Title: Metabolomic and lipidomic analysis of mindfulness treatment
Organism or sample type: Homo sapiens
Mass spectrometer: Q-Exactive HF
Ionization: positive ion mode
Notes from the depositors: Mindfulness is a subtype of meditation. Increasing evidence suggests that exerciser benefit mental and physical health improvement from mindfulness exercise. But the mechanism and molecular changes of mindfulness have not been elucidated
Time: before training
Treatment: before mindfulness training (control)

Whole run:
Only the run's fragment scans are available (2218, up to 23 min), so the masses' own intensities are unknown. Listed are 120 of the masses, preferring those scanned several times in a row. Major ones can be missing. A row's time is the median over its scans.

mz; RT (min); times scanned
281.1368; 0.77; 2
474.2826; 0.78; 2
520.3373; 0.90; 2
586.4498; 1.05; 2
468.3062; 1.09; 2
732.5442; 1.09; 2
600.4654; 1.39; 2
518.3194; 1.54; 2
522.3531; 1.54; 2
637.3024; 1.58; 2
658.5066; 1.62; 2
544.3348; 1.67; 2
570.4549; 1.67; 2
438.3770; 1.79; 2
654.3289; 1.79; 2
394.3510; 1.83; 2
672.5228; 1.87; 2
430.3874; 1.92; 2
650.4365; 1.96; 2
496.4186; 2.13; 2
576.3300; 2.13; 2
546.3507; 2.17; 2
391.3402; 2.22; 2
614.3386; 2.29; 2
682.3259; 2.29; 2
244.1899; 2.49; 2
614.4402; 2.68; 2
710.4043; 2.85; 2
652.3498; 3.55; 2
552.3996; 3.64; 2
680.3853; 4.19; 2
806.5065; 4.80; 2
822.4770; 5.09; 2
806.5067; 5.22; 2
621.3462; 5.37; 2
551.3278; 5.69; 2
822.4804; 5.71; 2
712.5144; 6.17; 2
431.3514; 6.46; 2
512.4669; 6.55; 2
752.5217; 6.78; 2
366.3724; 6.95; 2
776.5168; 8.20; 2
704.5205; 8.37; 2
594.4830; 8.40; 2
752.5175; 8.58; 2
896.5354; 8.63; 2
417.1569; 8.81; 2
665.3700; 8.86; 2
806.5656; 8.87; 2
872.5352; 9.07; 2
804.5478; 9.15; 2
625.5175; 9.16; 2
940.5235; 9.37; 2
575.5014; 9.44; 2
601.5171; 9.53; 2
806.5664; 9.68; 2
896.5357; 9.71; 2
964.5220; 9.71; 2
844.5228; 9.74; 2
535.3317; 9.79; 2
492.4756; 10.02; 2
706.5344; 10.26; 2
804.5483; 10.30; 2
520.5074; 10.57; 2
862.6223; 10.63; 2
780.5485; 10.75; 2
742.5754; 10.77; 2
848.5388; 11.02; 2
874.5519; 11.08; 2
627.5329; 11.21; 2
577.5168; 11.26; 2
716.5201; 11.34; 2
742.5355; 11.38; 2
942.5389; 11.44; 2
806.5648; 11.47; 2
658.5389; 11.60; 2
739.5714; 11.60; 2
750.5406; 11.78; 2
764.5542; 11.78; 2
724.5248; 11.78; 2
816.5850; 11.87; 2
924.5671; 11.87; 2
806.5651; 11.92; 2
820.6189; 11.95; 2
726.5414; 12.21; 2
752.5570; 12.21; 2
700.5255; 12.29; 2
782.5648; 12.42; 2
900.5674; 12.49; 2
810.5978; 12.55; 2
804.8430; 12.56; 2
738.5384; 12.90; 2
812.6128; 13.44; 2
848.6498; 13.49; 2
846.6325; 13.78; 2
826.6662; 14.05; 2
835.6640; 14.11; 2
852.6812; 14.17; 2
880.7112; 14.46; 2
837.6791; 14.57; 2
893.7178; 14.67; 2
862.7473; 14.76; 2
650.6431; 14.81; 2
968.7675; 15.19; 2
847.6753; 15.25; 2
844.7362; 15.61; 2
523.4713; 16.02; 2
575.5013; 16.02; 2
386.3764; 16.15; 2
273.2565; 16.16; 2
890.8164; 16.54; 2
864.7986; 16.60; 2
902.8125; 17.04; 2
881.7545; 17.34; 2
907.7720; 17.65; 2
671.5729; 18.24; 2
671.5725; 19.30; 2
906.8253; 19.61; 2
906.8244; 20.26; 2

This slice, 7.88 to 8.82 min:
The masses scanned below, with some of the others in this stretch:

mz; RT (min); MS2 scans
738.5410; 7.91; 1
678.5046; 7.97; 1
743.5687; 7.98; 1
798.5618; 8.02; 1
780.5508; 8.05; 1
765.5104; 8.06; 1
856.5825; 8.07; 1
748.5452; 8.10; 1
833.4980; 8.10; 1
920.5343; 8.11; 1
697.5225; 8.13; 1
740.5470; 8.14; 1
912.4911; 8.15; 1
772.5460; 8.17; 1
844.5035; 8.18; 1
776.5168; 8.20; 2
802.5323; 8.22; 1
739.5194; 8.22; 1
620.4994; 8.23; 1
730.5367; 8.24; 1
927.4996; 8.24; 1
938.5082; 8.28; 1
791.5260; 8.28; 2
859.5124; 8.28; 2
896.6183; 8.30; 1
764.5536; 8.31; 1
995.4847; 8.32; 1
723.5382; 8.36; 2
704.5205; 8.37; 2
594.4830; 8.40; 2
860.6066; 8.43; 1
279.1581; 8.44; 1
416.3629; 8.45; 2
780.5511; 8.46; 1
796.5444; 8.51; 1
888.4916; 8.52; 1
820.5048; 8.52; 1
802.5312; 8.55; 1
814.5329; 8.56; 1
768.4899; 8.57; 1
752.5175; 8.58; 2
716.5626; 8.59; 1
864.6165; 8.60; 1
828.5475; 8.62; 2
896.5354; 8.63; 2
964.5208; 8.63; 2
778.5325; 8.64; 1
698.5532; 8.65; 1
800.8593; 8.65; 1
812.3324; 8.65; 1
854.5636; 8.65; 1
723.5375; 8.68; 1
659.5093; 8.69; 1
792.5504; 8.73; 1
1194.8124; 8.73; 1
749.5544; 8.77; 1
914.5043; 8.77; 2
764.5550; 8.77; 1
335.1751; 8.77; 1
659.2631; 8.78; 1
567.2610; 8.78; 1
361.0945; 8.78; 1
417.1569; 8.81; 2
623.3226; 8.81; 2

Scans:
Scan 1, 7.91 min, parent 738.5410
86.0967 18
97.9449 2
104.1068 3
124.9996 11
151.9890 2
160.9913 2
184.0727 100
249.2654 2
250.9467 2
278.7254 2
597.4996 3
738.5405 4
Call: ether phosphatidylcholine; PC O-34:5; C42H76NO7P; [M+H]+. Only the total of carbons and double bonds is known.
Annotated peaks: m/z 738.5405 C42H77NO7P+ (precursor); m/z 184.0727 C5H15NO4P+; m/z 124.9996 C2H6O4P+; m/z 86.0967 C5H12N+

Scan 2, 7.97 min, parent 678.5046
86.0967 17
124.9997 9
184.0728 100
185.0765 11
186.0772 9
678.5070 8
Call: Fragments are those of a phosphatidylcholine. Mass fits PC 28:0, C36H72NO8P, as [M+H]+. Sum composition; the individual chains are not resolved.
Annotated peaks: m/z 678.5070 C36H73NO8P+ (precursor); m/z 184.0728 C5H15NO4P+; m/z 124.9997 C2H6O4P+; m/z 86.0967 C5H12N+

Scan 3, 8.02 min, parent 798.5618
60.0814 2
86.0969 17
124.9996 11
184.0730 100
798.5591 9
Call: Lipid PC 36:4;O (C44H80NO9P, [M+H]+); chains and positions are not fixed. Confidence 0.97.
Annotated peaks: m/z 798.5591 C44H81NO9P+ (precursor); m/z 184.0730 C5H15NO4P+; m/z 124.9996 C2H6O4P+; m/z 86.0969 C5H12N+

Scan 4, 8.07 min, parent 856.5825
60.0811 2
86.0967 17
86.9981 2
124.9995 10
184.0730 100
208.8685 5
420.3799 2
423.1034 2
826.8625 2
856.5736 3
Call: Lipid: PC 42:9 (C50H82NO8P, [M+H]+).
Annotated peaks: m/z 184.0730 C5H15NO4P+; m/z 124.9995 C2H6O4P+; m/z 86.0967 C5H12N+

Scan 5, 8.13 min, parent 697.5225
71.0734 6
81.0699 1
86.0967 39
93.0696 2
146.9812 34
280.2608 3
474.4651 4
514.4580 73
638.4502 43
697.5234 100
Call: The ion is C37H75N2NaO6P+. Confidence 0.99. Class: Sphingolipids.
Annotated peaks: m/z 697.5234 C37H75N2NaO6P+ (precursor); m/z 638.4502 C34H66NNaO6P+ (C3H9N lost); m/z 514.4580 C32H61NNaO2+ (C5H14NO4P lost); m/z 474.4651 C30H61NNaO+; m/z 86.0967 C5H12N+

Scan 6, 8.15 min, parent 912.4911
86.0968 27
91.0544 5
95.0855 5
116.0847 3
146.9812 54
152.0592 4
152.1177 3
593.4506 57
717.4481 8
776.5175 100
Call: Low-mass fragments fit 95.0855 C7H11+, 86.0968 C5H12N+. Possible markers: 86.0968 (leucine or isoleucine immonium). No confident formula. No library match.

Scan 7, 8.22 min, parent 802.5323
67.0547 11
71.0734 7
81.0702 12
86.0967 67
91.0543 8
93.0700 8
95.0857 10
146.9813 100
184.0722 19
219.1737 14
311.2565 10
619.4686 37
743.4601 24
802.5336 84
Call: The ion is C44H78NNaO8P+. Confidence 0.97. Class: Glycerophospholipids.
Annotated peaks: m/z 802.5336 C44H78NNaO8P+ (precursor); m/z 743.4601 C41H69NaO8P+ (C3H9N lost); m/z 311.2565 C17H36NaO3+; m/z 219.1737 C15H23O+; m/z 146.9813 C2H5NaO4P+; m/z 95.0857 C7H11+; m/z 93.0700 C7H9+; m/z 91.0543 C7H7+; m/z 86.0967 C5H12N+; m/z 81.0702 C6H9+; m/z 67.0547 C5H7+

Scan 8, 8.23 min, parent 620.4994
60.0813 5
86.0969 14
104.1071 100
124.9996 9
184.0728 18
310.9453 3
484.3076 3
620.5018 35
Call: Lipid LPC O-26:1 (C34H70NO6P, [M+H]+); chains and positions are not fixed. Confidence 0.98.
Annotated peaks: m/z 620.5018 C34H71NO6P+ (precursor); m/z 184.0728 C5H15NO4P+; m/z 124.9996 C2H6O4P+; m/z 104.1071 C5H14NO+; m/z 86.0969 C5H12N+; m/z 60.0813 C3H10N+

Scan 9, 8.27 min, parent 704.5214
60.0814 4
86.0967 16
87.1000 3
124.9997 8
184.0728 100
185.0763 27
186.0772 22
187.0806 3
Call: PC 30:1, C38H74NO8P, [M+H]+; phosphatidylcholine by its class-specific fragments.
Annotated peaks: m/z 184.0728 C5H15NO4P+; m/z 124.9997 C2H6O4P+; m/z 86.0967 C5H12N+

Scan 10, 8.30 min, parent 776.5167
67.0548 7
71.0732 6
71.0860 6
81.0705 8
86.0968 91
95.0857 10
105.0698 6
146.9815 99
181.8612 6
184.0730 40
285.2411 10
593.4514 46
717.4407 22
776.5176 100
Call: Ion C42H76NNaO8P+, likely [M+Na]+ of C42H76NO8P; structure open. Confidence 0.96. Class: Glycerophospholipids.
Annotated peaks: m/z 776.5176 C42H76NNaO8P+ (precursor); m/z 146.9815 C2H5NaO4P+; m/z 105.0698 C8H9+; m/z 95.0857 C7H11+; m/z 86.0968 C5H12N+; m/z 81.0705 C6H9+; m/z 71.0860 C5H11+; m/z 67.0548 C5H7+

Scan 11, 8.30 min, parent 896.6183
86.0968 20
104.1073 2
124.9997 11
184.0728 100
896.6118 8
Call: Level 4: C53H87NO8P+.
Annotated peaks: m/z 896.6118 C53H87NO8P+ (precursor); m/z 184.0728 C5H15NO4P+; m/z 124.9997 C2H6O4P+; m/z 86.0968 C5H12N+

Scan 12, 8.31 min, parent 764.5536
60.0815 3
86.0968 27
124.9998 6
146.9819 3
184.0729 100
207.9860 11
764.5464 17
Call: Likely the lipid PC O-36:6 (C44H78NO7P, [M+H]+). Confidence 0.89.
Annotated peaks: m/z 184.0729 C5H15NO4P+; m/z 124.9998 C2H6O4P+; m/z 86.0968 C5H12N+

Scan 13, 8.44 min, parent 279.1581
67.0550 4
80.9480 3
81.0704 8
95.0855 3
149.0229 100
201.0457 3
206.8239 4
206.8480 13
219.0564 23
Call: Ion C16H23O4+, likely [M+H]+ of C16H22O4; structure open. Confidence 0.96.
Annotated peaks: m/z 149.0229 C8H5O3+ (C8H18O lost); m/z 81.0704 C6H9+ (C10H14O4 lost); m/z 67.0550 C5H7+

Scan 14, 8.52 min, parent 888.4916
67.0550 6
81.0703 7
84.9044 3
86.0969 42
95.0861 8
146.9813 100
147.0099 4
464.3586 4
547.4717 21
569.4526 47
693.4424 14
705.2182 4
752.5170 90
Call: Low-mass fragments fit 95.0861 C7H11+, 86.0969 C5H12N+, 81.0703 C6H9+, 67.0550 C5H7+. Possible markers: 86.0969 (leucine or isoleucine immonium). No confident formula. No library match.

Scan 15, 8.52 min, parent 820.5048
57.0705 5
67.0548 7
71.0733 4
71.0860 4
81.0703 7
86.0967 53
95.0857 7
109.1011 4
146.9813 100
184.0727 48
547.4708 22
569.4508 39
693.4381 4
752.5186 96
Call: Low-mass fragments fit 95.0857 C7H11+, 86.0967 C5H12N+, 81.0703 C6H9+, 67.0548 C5H7+. No confident formula. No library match.

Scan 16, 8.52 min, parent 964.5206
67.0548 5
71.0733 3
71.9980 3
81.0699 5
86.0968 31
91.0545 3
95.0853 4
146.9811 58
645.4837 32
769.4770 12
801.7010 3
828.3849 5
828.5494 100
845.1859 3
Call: Low-mass fragments fit 86.0968 C5H12N+, 67.0548 C5H7+. Possible markers: 86.0968 (leucine or isoleucine immonium). No confident formula. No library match.

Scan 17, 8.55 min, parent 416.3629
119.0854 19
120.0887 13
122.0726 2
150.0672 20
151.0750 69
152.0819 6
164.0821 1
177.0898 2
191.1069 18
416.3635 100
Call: Low-mass fragments fit 152.0819 C7H10N3O+, 119.0854 C9H11+. No confident formula. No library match.

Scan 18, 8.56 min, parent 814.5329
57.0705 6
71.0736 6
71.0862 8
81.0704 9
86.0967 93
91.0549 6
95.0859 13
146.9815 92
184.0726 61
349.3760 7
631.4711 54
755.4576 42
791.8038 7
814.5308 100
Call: Low-mass fragments fit 95.0859 C7H11+, 91.0549 C7H7+, 86.0967 C5H12N+, 81.0704 C6H9+, 71.0862 C5H11+, 57.0705 C4H9+. No confident formula. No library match.

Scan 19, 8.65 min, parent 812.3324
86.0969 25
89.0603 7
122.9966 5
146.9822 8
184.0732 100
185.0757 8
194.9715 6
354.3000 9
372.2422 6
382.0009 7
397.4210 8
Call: Low-mass fragments fit 89.0603 C4H9O2+, 86.0969 C5H12N+. No confident formula. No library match.

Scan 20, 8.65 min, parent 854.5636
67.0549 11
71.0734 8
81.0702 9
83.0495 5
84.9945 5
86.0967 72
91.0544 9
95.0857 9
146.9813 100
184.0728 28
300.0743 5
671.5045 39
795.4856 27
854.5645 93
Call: Tentatively the lipid PC 40:7 (C48H82NO8P, [M+Na]+). Confidence 0.58.
Annotated peaks: m/z 854.5645 C48H82NNaO8P+ (precursor); m/z 146.9813 C2H5NaO4P+; m/z 95.0857 C7H11+; m/z 91.0544 C7H7+; m/z 86.0967 C5H12N+; m/z 83.0495 C5H7O+; m/z 81.0702 C6H9+; m/z 67.0549 C5H7+

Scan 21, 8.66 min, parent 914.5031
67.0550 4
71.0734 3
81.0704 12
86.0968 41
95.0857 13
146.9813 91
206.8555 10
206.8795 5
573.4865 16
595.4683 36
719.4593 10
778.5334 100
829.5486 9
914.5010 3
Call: Low-mass fragments fit 95.0857 C7H11+, 86.0968 C5H12N+, 81.0704 C6H9+. Possible markers: 86.0968 (leucine or isoleucine immonium). No confident formula. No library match.

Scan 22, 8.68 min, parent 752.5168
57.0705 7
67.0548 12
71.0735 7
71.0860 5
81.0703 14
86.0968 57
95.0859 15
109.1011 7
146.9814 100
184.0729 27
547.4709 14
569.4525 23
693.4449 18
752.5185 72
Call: Ion C40H76NNaO8P+, likely [M+Na]+ of C40H76NO8P; structure open. Confidence 0.89. Class: Glycerophospholipids.
Annotated peaks: m/z 752.5185 C40H76NNaO8P+ (precursor); m/z 693.4449 C37H67NaO8P+ (C3H9N lost); m/z 146.9814 C2H5NaO4P+; m/z 109.1011 C8H13+; m/z 95.0859 C7H11+; m/z 86.0968 C5H12N+; m/z 81.0703 C6H9+; m/z 71.0860 C5H11+; m/z 67.0548 C5H7+; m/z 57.0705 C4H9+

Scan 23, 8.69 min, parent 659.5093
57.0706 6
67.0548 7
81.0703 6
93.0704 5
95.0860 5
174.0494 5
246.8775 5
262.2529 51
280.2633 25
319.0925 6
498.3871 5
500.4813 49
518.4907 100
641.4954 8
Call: The ion is C36H72N2O6P+. Confidence 1.00. Class: Organic phosphoric acids and derivatives.
Annotated peaks: m/z 500.4813 C34H62NO+; m/z 280.2633 C18H34NO+; m/z 262.2529 C18H32N+; m/z 95.0860 C7H11+; m/z 93.0704 C7H9+; m/z 81.0703 C6H9+; m/z 67.0548 C5H7+; m/z 57.0706 C4H9+

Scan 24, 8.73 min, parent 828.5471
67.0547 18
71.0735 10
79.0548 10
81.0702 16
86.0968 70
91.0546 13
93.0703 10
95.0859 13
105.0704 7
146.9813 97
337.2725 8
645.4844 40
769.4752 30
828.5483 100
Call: Ion C46H80NNaO8P+, likely [M+Na]+ of C46H80NO8P; structure open. Confidence 0.81.
Annotated peaks: m/z 828.5483 C46H80NNaO8P+ (precursor); m/z 769.4752 C43H71NaO8P+ (C3H9N lost); m/z 337.2725 C19H38NaO3+; m/z 146.9813 C2H5NaO4P+; m/z 105.0704 C8H9+; m/z 95.0859 C7H11+; m/z 93.0703 C7H9+; m/z 91.0546 C7H7+; m/z 86.0968 C5H12N+; m/z 81.0702 C6H9+; m/z 79.0548 C6H7+; m/z 67.0547 C5H7+

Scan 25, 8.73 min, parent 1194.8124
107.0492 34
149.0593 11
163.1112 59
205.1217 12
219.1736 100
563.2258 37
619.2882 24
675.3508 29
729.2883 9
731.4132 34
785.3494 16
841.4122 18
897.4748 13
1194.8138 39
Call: [M+NH4]+ of C73H108O12, probably Antioxidant 1010, CC(C)(C)c1cc(CCC(=O)OCC(COC(=O)CCc2cc(C(C)(C)C)c(O)c(C(C)(C)C)c2)(COC(=O)CCc2cc(C(C)(C)C)c(O)c(C(C)(C)C)c2)COC(=O)CCc2cc(C(C)(C)C)c(O)c(C(C)(C)C)c2)cc(C(C)(C)C)c1O. Confidence 0.85.
Annotated peaks: m/z 1194.8138 C73H112NO12+ (precursor); m/z 731.4132 C44H59O9+; m/z 729.2883 C41H45O12+; m/z 675.3508 C40H51O9+; m/z 219.1736 C15H23O+; m/z 205.1217 C13H17O2+; m/z 163.1112 C11H15O+; m/z 149.0593 C9H9O2+; m/z 107.0492 C7H7O+ hydroxybenzyl
Candidates for C73H108O12 [M+NH4]+, with the chance of each: Antioxidant 1010, CC(C)(C)c1cc(CCC(=O)OCC(COC(=O)CCc2cc(C(C)(C)C)c(O)c(C(C)(C)C)c2)(COC(=O)CCc2cc(C(C)(C)C)c(O)c(C(C)(C)C)c2)COC(=O)CCc2cc(C(C)(C)C)c(O)c(C(C)(C)C)c2)cc(C(C)(C)C)c1O, p=0.85; something else, p=0.15

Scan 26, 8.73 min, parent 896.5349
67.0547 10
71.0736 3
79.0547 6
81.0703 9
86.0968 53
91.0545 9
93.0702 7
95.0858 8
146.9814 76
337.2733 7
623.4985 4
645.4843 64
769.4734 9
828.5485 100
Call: Low-mass fragments fit 95.0858 C7H11+, 93.0702 C7H9+, 91.0545 C7H7+, 86.0968 C5H12N+, 81.0703 C6H9+, 79.0547 C6H7+, 67.0547 C5H7+. No confident formula. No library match.

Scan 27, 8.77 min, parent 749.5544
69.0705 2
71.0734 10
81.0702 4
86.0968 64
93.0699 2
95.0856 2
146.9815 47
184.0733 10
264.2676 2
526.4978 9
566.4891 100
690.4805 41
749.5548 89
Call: The ion is C41H79N2NaO6P+.

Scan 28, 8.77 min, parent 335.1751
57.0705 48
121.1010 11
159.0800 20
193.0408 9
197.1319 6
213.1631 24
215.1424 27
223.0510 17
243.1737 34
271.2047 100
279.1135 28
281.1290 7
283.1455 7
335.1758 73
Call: Precursor loses C4H8 to 279.1135. Low-mass fragments fit 121.1010 C9H13+, 57.0705 C4H9+. No confident formula. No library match.

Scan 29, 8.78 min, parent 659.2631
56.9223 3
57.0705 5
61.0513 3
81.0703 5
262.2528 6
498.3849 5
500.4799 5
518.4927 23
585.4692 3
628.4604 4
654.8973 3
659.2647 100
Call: Low-mass fragments fit 81.0703 C6H9+, 57.0705 C4H9+. No confident formula. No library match.

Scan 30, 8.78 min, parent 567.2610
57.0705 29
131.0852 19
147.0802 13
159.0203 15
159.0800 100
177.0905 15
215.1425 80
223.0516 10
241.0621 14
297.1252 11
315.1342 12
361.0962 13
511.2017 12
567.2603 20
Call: Tentative composition C29H45O7P2+. Another ion of the same compound would help confirm this. Confidence 0.54.
Annotated peaks: m/z 567.2603 C29H45O7P2+ (precursor); m/z 511.2017 C25H37O7P2+ (C4H8 lost); m/z 361.0962 C15H23O6P2+; m/z 297.1252 C15H22O4P+; m/z 241.0621 C11H14O4P+; m/z 223.0516 C11H12O3P+; m/z 215.1425 C15H19O+; m/z 177.0905 C11H13O2+; m/z 159.0800 C11H11O+; m/z 159.0203 C6H8O3P+; m/z 147.0802 C10H11O+; m/z 131.0852 C10H11+; m/z 57.0705 C4H9+

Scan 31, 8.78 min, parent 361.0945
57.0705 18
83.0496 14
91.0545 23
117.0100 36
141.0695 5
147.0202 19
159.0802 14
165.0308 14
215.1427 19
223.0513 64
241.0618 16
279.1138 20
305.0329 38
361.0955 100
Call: Likely calcium adduct ion: CaC17H21O6+. Confidence 0.58.

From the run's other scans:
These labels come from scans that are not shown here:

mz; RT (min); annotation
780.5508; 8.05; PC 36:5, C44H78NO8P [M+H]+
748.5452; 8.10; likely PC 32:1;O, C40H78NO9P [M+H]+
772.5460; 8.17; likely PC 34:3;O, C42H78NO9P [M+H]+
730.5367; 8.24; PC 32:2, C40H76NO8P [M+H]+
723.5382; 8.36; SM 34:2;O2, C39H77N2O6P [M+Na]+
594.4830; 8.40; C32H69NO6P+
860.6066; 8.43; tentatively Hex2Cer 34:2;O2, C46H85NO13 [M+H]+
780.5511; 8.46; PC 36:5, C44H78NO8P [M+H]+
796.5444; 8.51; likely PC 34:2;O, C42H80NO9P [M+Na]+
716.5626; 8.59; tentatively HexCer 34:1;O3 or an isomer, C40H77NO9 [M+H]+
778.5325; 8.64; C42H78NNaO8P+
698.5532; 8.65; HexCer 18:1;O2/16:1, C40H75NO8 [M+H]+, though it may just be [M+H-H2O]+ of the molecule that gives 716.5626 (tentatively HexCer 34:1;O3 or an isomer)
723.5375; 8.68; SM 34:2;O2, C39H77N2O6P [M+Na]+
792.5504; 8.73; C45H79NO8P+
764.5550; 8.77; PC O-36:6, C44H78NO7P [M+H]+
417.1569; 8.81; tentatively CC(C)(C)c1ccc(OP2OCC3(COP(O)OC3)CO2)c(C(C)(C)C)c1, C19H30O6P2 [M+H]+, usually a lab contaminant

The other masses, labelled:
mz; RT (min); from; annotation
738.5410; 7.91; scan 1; PC O-34:5, C42H76NO7P [M+H]+
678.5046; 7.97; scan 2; PC 28:0, C36H72NO8P [M+H]+
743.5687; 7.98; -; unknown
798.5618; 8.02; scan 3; PC 36:4;O, C44H80NO9P [M+H]+
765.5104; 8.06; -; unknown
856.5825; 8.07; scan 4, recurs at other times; PC 42:9, C50H82NO8P [M+H]+ (perhaps background, or a peak's tail)
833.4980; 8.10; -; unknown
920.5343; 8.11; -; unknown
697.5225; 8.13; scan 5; C37H75N2NaO6P+
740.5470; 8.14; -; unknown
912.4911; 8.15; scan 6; unknown
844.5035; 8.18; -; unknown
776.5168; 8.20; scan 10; probably C42H76NO8P [M+Na]+
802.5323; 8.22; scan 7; C44H78NNaO8P+
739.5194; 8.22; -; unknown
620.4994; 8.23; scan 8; LPC O-26:1, C34H70NO6P [M+H]+
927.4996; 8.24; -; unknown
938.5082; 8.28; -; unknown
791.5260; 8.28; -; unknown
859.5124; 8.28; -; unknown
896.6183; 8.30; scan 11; C53H87NO8P+
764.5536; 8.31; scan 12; likely PC O-36:6, C44H78NO7P [M+H]+
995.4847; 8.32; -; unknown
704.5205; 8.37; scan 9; PC 30:1, C38H74NO8P [M+H]+
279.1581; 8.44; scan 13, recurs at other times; probably C16H22O4 [M+H]+ (perhaps background, or a peak's tail)
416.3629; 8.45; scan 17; unknown
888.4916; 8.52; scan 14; unknown
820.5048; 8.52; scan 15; unknown
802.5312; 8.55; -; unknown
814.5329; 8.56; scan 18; unknown
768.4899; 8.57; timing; probably [M+K]+ of the molecule that gives 752.5175 (C40H76NO8P)
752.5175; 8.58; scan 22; probably C40H76NO8P [M+Na]+
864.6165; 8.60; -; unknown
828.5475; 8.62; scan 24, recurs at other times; probably C46H80NO8P [M+Na]+ (perhaps background, or a peak's tail)
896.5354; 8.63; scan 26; unknown
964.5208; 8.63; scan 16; unknown
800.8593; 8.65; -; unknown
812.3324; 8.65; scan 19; unknown
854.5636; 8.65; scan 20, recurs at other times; tentatively PC 40:7, C48H82NO8P [M+Na]+ (perhaps background, or a peak's tail)
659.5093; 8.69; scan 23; C36H72N2O6P+
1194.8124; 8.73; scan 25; likely Antioxidant 1010, C73H108O12 [M+NH4]+, usually a lab contaminant
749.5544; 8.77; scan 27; probably C41H79N2NaO6P+
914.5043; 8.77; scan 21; unknown
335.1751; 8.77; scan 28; unknown
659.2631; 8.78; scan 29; unknown
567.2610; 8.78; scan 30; tentatively C29H45O7P2+
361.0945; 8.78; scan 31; probably a calcium adduct ion
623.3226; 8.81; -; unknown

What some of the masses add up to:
- At 8.58 min, 2 masses probably come from one molecule, C40H76NO8P: 752.5175 [M+Na]+ and 768.4899 [M+K]+.